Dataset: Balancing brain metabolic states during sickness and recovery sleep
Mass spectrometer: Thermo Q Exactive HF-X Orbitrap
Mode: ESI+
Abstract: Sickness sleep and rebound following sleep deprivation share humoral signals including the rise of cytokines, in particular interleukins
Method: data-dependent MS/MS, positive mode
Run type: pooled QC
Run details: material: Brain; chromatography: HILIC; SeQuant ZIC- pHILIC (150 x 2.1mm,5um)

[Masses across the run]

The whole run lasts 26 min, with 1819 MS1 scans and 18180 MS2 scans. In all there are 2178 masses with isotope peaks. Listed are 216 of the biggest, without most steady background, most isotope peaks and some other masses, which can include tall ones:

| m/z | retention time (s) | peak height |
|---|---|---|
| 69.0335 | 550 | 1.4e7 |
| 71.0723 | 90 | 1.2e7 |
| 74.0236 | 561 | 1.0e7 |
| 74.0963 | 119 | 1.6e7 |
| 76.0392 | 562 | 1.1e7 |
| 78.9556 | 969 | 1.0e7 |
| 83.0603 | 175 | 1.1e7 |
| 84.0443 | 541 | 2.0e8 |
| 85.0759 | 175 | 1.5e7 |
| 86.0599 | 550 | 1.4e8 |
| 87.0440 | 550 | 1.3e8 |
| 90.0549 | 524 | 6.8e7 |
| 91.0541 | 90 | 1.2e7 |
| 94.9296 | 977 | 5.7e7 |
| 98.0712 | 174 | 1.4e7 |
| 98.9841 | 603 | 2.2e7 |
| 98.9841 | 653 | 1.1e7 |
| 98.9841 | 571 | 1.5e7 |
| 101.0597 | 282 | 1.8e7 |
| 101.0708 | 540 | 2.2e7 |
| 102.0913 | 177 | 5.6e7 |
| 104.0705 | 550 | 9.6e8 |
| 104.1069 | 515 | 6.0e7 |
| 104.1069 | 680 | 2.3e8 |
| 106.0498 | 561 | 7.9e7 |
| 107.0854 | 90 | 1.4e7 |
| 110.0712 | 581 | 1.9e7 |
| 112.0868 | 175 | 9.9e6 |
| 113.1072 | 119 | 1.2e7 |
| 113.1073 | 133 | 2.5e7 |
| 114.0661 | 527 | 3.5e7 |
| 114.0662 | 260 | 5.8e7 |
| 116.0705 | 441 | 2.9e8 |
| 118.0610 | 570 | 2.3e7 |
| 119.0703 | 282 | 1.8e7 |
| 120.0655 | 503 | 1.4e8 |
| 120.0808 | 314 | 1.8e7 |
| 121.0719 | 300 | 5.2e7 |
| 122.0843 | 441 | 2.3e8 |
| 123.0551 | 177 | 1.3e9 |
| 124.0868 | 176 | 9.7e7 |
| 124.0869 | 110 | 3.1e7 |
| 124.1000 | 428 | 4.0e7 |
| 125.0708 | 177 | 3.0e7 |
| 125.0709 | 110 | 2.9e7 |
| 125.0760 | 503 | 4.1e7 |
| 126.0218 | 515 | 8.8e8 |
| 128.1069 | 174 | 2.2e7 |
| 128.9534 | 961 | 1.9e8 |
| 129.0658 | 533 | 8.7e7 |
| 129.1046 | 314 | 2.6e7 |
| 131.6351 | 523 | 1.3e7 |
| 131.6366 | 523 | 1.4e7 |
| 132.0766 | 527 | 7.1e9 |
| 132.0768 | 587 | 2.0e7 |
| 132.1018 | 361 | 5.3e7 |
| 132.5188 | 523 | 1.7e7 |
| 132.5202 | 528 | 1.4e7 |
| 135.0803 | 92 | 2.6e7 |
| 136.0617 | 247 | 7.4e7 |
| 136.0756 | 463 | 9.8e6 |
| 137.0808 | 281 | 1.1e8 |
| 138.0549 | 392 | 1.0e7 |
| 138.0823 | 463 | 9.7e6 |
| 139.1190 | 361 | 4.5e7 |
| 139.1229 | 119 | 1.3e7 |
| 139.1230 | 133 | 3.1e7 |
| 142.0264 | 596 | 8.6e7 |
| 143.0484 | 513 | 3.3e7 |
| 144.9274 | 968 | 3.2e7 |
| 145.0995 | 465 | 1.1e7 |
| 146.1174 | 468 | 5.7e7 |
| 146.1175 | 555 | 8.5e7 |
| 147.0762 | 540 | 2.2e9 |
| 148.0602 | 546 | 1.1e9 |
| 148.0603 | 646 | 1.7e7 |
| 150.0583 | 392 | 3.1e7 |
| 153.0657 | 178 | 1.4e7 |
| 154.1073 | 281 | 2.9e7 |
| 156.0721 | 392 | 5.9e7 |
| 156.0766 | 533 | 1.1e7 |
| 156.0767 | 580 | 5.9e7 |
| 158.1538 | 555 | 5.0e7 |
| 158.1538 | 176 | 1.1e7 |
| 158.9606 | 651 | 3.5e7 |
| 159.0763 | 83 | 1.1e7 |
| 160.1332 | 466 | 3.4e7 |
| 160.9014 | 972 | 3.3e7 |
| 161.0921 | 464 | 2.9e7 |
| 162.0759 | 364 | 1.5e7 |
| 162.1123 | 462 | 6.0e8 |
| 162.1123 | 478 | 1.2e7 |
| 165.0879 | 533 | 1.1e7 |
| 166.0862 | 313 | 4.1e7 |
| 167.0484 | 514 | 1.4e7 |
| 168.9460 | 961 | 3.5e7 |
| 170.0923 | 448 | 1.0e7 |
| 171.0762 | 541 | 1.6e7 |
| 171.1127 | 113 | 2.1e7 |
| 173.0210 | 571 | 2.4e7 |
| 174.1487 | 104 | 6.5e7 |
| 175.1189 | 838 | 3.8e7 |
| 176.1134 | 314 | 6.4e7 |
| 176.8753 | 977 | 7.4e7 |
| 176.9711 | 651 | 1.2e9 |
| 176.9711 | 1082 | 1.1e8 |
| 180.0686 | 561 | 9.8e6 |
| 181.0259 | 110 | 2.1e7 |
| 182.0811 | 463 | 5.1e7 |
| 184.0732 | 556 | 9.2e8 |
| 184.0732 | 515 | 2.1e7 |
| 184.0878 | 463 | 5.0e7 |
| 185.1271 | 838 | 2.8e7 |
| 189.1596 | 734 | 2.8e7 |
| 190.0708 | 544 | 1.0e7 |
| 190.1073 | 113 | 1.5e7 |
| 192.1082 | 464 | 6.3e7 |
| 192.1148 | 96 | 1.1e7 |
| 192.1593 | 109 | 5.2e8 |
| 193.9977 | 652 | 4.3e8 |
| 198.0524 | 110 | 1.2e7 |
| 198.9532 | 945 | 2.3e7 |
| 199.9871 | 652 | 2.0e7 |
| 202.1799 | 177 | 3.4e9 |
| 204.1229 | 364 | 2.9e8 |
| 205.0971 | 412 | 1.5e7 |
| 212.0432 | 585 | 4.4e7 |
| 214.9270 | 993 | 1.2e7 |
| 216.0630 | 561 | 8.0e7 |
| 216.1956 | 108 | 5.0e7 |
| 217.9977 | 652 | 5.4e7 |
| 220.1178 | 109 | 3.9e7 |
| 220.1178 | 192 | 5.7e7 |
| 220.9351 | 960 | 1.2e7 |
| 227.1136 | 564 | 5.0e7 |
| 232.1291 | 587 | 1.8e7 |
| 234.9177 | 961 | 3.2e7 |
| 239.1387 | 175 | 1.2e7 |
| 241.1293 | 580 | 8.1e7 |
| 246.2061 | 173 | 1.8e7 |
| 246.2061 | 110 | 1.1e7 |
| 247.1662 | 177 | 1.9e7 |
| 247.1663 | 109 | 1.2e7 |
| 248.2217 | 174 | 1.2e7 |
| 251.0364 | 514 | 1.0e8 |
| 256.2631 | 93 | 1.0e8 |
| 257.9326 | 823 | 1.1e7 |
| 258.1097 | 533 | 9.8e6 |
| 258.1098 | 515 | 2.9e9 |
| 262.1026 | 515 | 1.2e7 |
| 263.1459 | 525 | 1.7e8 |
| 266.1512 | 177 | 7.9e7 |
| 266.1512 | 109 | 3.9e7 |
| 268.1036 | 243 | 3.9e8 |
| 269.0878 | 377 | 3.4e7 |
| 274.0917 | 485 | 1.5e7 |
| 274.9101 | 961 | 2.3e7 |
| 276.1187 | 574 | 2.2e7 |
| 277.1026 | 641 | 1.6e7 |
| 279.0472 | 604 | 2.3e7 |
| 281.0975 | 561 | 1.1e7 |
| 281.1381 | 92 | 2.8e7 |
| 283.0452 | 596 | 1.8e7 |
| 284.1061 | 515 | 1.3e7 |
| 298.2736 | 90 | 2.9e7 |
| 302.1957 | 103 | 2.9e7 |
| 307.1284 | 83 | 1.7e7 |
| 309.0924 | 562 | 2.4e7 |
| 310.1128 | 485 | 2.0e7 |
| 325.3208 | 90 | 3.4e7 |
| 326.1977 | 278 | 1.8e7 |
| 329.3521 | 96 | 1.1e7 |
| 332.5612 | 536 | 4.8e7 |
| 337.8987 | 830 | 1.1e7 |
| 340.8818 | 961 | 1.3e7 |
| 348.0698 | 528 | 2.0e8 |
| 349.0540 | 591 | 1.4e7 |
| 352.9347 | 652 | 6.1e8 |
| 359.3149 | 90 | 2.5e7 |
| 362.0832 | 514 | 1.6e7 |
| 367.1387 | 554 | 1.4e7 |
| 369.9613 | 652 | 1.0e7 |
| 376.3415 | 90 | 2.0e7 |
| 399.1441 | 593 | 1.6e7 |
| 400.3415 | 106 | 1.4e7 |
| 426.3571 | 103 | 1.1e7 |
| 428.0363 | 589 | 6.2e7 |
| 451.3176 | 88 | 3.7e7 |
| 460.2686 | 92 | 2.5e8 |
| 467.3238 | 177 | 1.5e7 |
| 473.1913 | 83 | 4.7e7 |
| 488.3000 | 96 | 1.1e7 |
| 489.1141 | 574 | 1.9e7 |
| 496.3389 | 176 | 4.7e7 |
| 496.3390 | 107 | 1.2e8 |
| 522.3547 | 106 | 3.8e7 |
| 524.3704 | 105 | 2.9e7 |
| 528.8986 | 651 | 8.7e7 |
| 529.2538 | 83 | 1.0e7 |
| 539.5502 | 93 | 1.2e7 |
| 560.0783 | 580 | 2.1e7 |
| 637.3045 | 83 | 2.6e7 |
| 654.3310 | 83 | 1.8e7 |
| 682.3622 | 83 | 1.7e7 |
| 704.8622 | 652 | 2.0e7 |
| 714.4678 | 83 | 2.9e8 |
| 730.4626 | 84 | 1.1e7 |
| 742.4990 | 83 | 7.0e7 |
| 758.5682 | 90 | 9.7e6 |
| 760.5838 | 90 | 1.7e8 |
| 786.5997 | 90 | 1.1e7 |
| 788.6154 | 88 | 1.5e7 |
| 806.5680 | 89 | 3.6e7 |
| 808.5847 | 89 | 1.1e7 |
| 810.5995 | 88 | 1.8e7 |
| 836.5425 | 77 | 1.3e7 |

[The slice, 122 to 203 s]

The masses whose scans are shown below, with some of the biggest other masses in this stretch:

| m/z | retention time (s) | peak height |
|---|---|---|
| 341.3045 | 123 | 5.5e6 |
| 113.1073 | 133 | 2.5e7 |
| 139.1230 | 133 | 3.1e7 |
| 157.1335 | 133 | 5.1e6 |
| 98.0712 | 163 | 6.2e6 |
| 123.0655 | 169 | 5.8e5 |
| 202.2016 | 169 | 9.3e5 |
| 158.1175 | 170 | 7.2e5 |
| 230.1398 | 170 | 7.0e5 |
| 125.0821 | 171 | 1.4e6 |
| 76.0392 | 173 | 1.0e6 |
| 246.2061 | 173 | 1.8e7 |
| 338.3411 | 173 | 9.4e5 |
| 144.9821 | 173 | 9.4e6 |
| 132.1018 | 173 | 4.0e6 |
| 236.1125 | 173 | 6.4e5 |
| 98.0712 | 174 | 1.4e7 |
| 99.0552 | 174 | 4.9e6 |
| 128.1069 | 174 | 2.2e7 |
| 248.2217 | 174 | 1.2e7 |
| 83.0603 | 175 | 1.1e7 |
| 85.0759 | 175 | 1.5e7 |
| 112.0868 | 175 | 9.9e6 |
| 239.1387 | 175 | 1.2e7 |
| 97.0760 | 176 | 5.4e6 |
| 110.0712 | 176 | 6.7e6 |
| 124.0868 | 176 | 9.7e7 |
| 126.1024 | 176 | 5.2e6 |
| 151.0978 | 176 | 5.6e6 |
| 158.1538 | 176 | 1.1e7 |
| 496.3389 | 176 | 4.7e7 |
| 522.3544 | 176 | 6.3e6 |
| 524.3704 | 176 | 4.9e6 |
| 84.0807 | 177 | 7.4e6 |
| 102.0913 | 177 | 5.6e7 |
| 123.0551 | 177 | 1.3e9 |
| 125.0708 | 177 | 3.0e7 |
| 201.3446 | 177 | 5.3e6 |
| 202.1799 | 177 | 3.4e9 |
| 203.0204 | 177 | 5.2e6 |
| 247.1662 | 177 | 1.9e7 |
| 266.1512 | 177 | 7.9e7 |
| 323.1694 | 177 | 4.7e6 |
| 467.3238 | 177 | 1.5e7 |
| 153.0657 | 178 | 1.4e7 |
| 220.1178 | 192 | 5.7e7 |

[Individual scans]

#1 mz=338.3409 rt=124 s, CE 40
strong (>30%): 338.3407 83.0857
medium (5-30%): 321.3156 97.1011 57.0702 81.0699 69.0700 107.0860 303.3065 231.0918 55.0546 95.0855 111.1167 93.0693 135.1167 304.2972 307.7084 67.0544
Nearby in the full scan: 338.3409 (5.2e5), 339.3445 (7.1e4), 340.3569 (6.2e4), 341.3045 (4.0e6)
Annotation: Composition C22H44NO+; not identified further.
Assigned peaks: 338.3407 C22H44NO+ (precursor); 321.3156 C22H41O+ (NH3 lost); 135.1167 C10H15+; 111.1167 C8H15+; 107.0860 C8H11+; 97.1011 C7H13+; 95.0855 C7H11+; 93.0693 C7H9+; 83.0857 C6H11+; 81.0699 C6H9+; 69.0700 C5H9+; 67.0544 C5H7+; 57.0702 C4H9+; 55.0546 C4H7+

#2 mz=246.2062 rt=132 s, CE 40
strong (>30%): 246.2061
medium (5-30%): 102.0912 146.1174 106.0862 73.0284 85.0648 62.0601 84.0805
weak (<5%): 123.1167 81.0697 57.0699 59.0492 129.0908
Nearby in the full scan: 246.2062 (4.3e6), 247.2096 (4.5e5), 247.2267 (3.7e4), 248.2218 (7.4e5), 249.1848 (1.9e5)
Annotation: Ion C13H28NO3+, likely [M+H]+ of C13H27NO3; structure open.
Assigned peaks: 246.2061 C13H28NO3+ (precursor); 146.1174 C7H16NO2+; 129.0908 C7H13O2+; 123.1167 C9H15+; 106.0862 C4H12NO2+; 102.0912 C5H12NO+; 85.0648 C5H9O+; 84.0805 C5H10N+; 81.0697 C6H9+; 73.0284 C3H5O2+; 62.0601 C2H8NO+; 59.0492 C3H7O+; 57.0699 C4H9+
Candidates for C13H27NO3 [M+H]+, with the chance of each: CC1(C)CC(O)CC(C)(C)N1CCOCCO (in silico), p=18%; CC1(C)CC(OCCO)CC(C)(C)N1CCO, p=5%; CC(C)(O)CON1C(C)(C)CC(O)CC1(C)C, p=3%; other, p=74%

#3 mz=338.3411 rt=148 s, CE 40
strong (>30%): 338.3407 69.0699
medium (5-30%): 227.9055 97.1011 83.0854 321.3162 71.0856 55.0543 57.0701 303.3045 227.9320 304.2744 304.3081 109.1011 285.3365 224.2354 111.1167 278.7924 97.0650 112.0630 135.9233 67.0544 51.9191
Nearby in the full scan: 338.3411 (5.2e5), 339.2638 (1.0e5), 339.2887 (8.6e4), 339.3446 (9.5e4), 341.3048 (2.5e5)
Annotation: Composition C22H44NO+; not identified further.
Assigned peaks: 338.3407 C22H44NO+ (precursor); 303.3045 C22H39+ (H2O + NH3 lost); 111.1167 C8H15+; 109.1011 C8H13+; 97.1011 C7H13+; 97.0650 C6H9O+; 83.0854 C6H11+; 71.0856 C5H11+; 69.0699 C5H9+; 67.0544 C5H7+; 57.0701 C4H9+; 55.0543 C4H7+

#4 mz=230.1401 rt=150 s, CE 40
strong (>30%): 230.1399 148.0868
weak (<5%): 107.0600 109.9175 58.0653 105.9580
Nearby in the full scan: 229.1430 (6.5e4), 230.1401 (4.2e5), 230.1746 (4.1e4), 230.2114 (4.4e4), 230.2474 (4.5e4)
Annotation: Ion formula probably C12H16N5+.
Assigned peaks: 230.1399 C12H16N5+ (precursor); 148.0868 C8H10N3+ (C4H6N2 lost); 107.0600 C6H7N2+; 58.0653 C3H8N+

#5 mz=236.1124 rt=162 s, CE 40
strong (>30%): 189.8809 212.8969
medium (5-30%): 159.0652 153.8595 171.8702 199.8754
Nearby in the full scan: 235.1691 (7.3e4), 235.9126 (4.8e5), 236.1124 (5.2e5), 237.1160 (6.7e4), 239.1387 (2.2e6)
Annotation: Composition C9H18NO6+; not identified further. Much of the strong signal is not assigned to this ion.

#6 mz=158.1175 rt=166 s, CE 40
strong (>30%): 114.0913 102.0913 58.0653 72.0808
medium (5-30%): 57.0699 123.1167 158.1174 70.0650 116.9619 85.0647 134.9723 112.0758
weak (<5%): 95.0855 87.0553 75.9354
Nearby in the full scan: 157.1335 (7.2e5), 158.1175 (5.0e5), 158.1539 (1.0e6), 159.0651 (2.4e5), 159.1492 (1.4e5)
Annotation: Composition C8H16NO2+; not identified further.
Assigned peaks: 158.1174 C8H16NO2+ (precursor); 114.0913 C6H12NO+ (C2H4O lost); 112.0758 C6H10NO+ (C2H6O lost); 102.0913 C5H12NO+ (C3H4O lost); 95.0855 C7H11+ (CH5NO2 lost); 85.0647 C5H9O+ (C3H7NO lost); 72.0808 C4H10N+ (C4H6O2 lost); 70.0650 C4H8N+ (C4H8O2 lost); 58.0653 C3H8N+; 57.0699 C4H9+

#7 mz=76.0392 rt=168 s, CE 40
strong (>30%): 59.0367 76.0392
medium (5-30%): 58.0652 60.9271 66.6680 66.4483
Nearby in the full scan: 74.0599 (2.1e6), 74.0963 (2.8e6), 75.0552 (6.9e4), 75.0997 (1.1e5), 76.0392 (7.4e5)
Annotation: Ion C2H6NO2+, likely [M+H]+ of C2H5NO2; structure open.
Candidates for C2H5NO2 [M+H]+, with the chance of each: Acetohydroxamic acid, CC(=O)NO, p=32%; aci-nitroethane, CC=[N+]([O-])O, p=14%; 1-hydroperoxyethenamine, C=C(N)OO, p=3%; other, p=51%

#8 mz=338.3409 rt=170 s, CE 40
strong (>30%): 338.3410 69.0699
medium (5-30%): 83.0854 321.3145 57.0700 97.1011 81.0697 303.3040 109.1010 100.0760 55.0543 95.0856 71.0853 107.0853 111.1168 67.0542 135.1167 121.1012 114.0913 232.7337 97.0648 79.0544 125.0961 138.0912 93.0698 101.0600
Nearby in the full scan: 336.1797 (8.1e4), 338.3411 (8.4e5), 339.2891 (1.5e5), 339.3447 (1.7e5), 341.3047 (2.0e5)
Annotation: [M+H]+ of FA 22:1 amide, C22H43NO; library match, given at the level the spectrum supports. Belongs to fatty acid amide.
Assigned peaks: 338.3410 C22H44NO+ (precursor); 321.3145 C22H41O+ (NH3 lost); 303.3040 C22H39+ (H2O + NH3 lost); 135.1167 C10H15+; 121.1012 C9H13+; 114.0913 C6H12NO+; 111.1168 C8H15+; 109.1010 C8H13+; 107.0853 C8H11+; 100.0760 C5H10NO+; 97.1011 C7H13+; 95.0856 C7H11+; 93.0698 C7H9+; 83.0854 C6H11+; 81.0697 C6H9+; 71.0853 C5H11+; 69.0699 C5H9+; 57.0700 C4H9+; 55.0543 C4H7+

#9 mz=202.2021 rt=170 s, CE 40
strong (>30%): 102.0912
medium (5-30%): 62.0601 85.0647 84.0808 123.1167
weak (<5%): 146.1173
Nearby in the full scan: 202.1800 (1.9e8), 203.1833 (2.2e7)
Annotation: Not annotated. The spectrum may be mixed.

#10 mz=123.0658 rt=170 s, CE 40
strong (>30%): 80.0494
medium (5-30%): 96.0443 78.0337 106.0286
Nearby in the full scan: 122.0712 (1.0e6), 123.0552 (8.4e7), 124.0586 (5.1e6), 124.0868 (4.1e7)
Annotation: Ion formula probably C5H7N4+. The spectrum may be mixed.

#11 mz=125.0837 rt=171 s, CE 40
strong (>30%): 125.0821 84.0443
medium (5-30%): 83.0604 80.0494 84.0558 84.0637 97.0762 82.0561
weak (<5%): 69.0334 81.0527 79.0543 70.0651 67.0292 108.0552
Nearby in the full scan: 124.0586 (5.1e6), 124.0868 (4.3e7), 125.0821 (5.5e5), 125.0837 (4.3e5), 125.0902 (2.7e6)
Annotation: By mass alone: 108.0552 C5H6N3+, 97.0762 C5H9N2+, 84.0558 C3H6N3+, 84.0443 C4H6NO+, 83.0604 C4H7N2+, 80.0494 C5H6N+, 79.0543 C6H7+, 70.0651 C4H8N+, 69.0334 C4H5O+, 67.0292 C3H3N2+. The spectrum may be mixed.

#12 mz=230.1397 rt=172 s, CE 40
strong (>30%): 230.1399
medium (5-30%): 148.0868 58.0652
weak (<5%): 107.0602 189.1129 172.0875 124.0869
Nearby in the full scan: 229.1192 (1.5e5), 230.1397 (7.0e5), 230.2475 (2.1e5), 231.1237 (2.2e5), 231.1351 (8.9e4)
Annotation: Ion C12H16N5+, likely [M+H]+ of C12H15N5; structure open. Class: Diazines.
Assigned peaks: 230.1399 C12H16N5+ (precursor); 189.1129 C10H13N4+ (C2H3N lost); 172.0875 C10H10N3+ (C2H6N2 lost); 148.0868 C8H10N3+ (C4H6N2 lost); 124.0869 C6H10N3+; 107.0602 C6H7N2+; 58.0652 C3H8N+
Candidates for C12H15N5 [M+H]+, with the chance of each: Cc1cc(Nc2nc(C)cc(C)n2)nc(C)n1 (in silico), p=6%; Cc1cc(C)nc(Nc2nc(C)cc(C)n2)n1, p=5%; Cc1cc(Nc2cc(C)nc(C)n2)nc(C)n1, p=4%; other, p=85%

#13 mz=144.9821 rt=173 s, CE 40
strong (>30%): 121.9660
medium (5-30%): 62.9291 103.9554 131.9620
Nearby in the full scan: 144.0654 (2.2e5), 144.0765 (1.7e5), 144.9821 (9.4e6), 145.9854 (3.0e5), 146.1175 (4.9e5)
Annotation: Likely inorganic or metal-containing ion.

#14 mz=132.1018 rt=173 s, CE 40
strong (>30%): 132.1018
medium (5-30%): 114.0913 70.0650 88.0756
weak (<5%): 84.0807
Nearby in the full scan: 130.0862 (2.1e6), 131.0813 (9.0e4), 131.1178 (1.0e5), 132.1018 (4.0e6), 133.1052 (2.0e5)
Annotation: [M+H]+ of C6H13NO2; probably 4-(2-Hydroxyethyl)morpholine, OCCN1CCOCC1 or a near isomer.
Assigned peaks: 132.1018 C6H14NO2+ (precursor); 114.0913 C6H12NO+ (H2O lost); 88.0756 C4H10NO+ (C2H4O lost); 84.0807 C5H10N+ (CH4O2 lost); 70.0650 C4H8N+ (C2H6O2 lost)
Candidates for C6H13NO2 [M+H]+, with the chance of each: 4-(2-Hydroxyethyl)morpholine, OCCN1CCOCC1, p=39%; other, p=61%

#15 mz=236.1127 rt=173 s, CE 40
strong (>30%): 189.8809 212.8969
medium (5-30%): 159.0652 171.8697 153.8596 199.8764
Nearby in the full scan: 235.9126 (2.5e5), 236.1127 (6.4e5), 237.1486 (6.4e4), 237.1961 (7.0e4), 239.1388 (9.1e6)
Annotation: Composition C9H18NO6+; not identified further. Much of the strong signal is not assigned to this ion.

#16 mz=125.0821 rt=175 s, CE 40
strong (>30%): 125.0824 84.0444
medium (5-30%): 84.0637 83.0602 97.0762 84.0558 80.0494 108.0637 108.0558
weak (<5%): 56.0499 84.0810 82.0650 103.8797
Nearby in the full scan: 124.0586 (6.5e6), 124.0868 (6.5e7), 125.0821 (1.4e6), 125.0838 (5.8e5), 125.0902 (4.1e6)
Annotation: By mass alone: 108.0558 C5H6N3+, 97.0762 C5H9N2+, 84.0810 C5H10N+, 84.0558 C3H6N3+, 84.0444 C4H6NO+, 83.0602 C4H7N2+, 82.0650 C5H8N+, 80.0494 C5H6N+, 56.0499 C3H6N+. The spectrum may be mixed.

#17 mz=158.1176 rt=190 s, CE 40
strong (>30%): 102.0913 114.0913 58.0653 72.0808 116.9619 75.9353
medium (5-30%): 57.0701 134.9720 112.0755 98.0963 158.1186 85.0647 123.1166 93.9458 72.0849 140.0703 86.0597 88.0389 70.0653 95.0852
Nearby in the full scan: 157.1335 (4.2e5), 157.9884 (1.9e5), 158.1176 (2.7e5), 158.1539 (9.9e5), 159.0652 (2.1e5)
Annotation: Ion C8H16NO2+, likely [M+H]+ of C8H15NO2; structure open. The spectrum may be mixed.
Assigned peaks: 158.1186 C8H16NO2+ (precursor); 114.0913 C6H12NO+ (C2H4O lost); 112.0755 C6H10NO+ (C2H6O lost); 102.0913 C5H12NO+ (C3H4O lost); 98.0963 C6H12N+ (C2H4O2 lost); 95.0852 C7H11+ (CH5NO2 lost); 88.0389 C3H6NO2+ (C5H10 lost); 86.0597 C4H8NO+ (C4H8O lost); 85.0647 C5H9O+ (C3H7NO lost); 72.0808 C4H10N+ (C4H6O2 lost); 70.0653 C4H8N+ (C4H8O2 lost); 58.0653 C3H8N+; 57.0701 C4H9+

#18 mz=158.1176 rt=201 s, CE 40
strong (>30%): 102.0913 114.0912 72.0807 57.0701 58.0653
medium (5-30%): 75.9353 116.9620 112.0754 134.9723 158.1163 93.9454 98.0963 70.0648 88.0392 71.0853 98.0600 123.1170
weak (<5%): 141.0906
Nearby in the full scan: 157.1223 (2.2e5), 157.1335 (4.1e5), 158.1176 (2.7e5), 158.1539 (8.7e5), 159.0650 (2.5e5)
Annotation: Ion C8H16NO2+, likely [M+H]+ of C8H15NO2; structure open. The spectrum may be mixed.
Assigned peaks: 158.1163 C8H16NO2+ (precursor); 141.0906 C8H13O2+ (NH3 lost); 114.0912 C6H12NO+ (C2H4O lost); 112.0754 C6H10NO+ (C2H6O lost); 102.0913 C5H12NO+ (C3H4O lost); 98.0963 C6H12N+ (C2H4O2 lost); 98.0600 C5H8NO+ (C3H8O lost); 88.0392 C3H6NO2+ (C5H10 lost); 72.0807 C4H10N+ (C4H6O2 lost); 71.0853 C5H11+ (C3H5NO2 lost); 70.0648 C4H8N+ (C4H8O2 lost); 58.0653 C3H8N+; 57.0701 C4H9+

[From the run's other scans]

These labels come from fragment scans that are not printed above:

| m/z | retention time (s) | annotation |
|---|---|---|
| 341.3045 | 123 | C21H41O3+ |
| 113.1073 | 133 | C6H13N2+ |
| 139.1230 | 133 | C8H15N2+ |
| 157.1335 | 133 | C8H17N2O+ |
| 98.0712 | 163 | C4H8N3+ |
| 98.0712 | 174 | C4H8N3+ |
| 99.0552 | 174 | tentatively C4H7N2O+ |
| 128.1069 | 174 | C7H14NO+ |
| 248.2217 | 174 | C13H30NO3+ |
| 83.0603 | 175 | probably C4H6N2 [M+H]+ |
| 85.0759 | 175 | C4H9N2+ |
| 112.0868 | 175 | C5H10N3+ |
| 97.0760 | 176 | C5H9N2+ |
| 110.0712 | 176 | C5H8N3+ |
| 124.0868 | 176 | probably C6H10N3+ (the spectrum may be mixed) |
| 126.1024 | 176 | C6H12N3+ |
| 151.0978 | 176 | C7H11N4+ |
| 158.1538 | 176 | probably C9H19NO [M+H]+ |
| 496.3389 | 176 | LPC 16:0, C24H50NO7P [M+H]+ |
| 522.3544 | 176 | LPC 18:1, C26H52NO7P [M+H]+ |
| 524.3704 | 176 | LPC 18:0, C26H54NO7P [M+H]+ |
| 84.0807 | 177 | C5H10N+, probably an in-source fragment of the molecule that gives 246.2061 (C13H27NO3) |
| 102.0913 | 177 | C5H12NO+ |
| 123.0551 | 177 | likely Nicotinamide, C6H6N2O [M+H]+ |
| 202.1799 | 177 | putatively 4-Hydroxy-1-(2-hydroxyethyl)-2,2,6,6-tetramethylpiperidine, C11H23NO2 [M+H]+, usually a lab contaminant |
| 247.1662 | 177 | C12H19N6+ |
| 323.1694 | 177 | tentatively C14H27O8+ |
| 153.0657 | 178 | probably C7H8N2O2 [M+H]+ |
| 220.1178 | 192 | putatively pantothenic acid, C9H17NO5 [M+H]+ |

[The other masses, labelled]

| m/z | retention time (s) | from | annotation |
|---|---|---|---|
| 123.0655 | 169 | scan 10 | tentatively C5H7N4+ (the spectrum may be mixed) |
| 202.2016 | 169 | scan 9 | unknown |
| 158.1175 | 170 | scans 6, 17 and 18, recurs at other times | probably C8H15NO2 [M+H]+ (the spectrum may be mixed) (perhaps background, or a peak's tail) |
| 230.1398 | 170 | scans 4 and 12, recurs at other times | probably C12H15N5 [M+H]+ (perhaps background, or a peak's tail) |
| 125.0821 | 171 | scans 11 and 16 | unknown |
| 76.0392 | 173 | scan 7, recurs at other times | probably C2H5NO2 [M+H]+ (perhaps background, or a peak's tail) |
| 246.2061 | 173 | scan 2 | probably C13H27NO3 [M+H]+ |
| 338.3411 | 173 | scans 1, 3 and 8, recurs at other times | putatively FA 22:1 amide, C22H43NO [M+H]+, usually a lab contaminant (perhaps background, or a peak's tail) |
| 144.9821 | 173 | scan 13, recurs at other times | probably an inorganic or metal-containing ion (perhaps background, or a peak's tail) |
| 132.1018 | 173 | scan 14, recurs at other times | likely 4-(2-Hydroxyethyl)morpholine or an isomer, C6H13NO2 [M+H]+, usually a lab contaminant (perhaps background, or a peak's tail) |
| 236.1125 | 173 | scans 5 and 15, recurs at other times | probably C9H18NO6+ (the spectrum may be mixed) (perhaps background, or a peak's tail) |
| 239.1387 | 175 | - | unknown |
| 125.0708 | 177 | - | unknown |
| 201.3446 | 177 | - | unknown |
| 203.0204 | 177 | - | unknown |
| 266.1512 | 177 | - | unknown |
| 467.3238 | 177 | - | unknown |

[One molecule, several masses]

- At 173 s, 2 masses probably come from one molecule, C13H27NO3: 246.2061 [M+H]+ and 84.0807 fragment.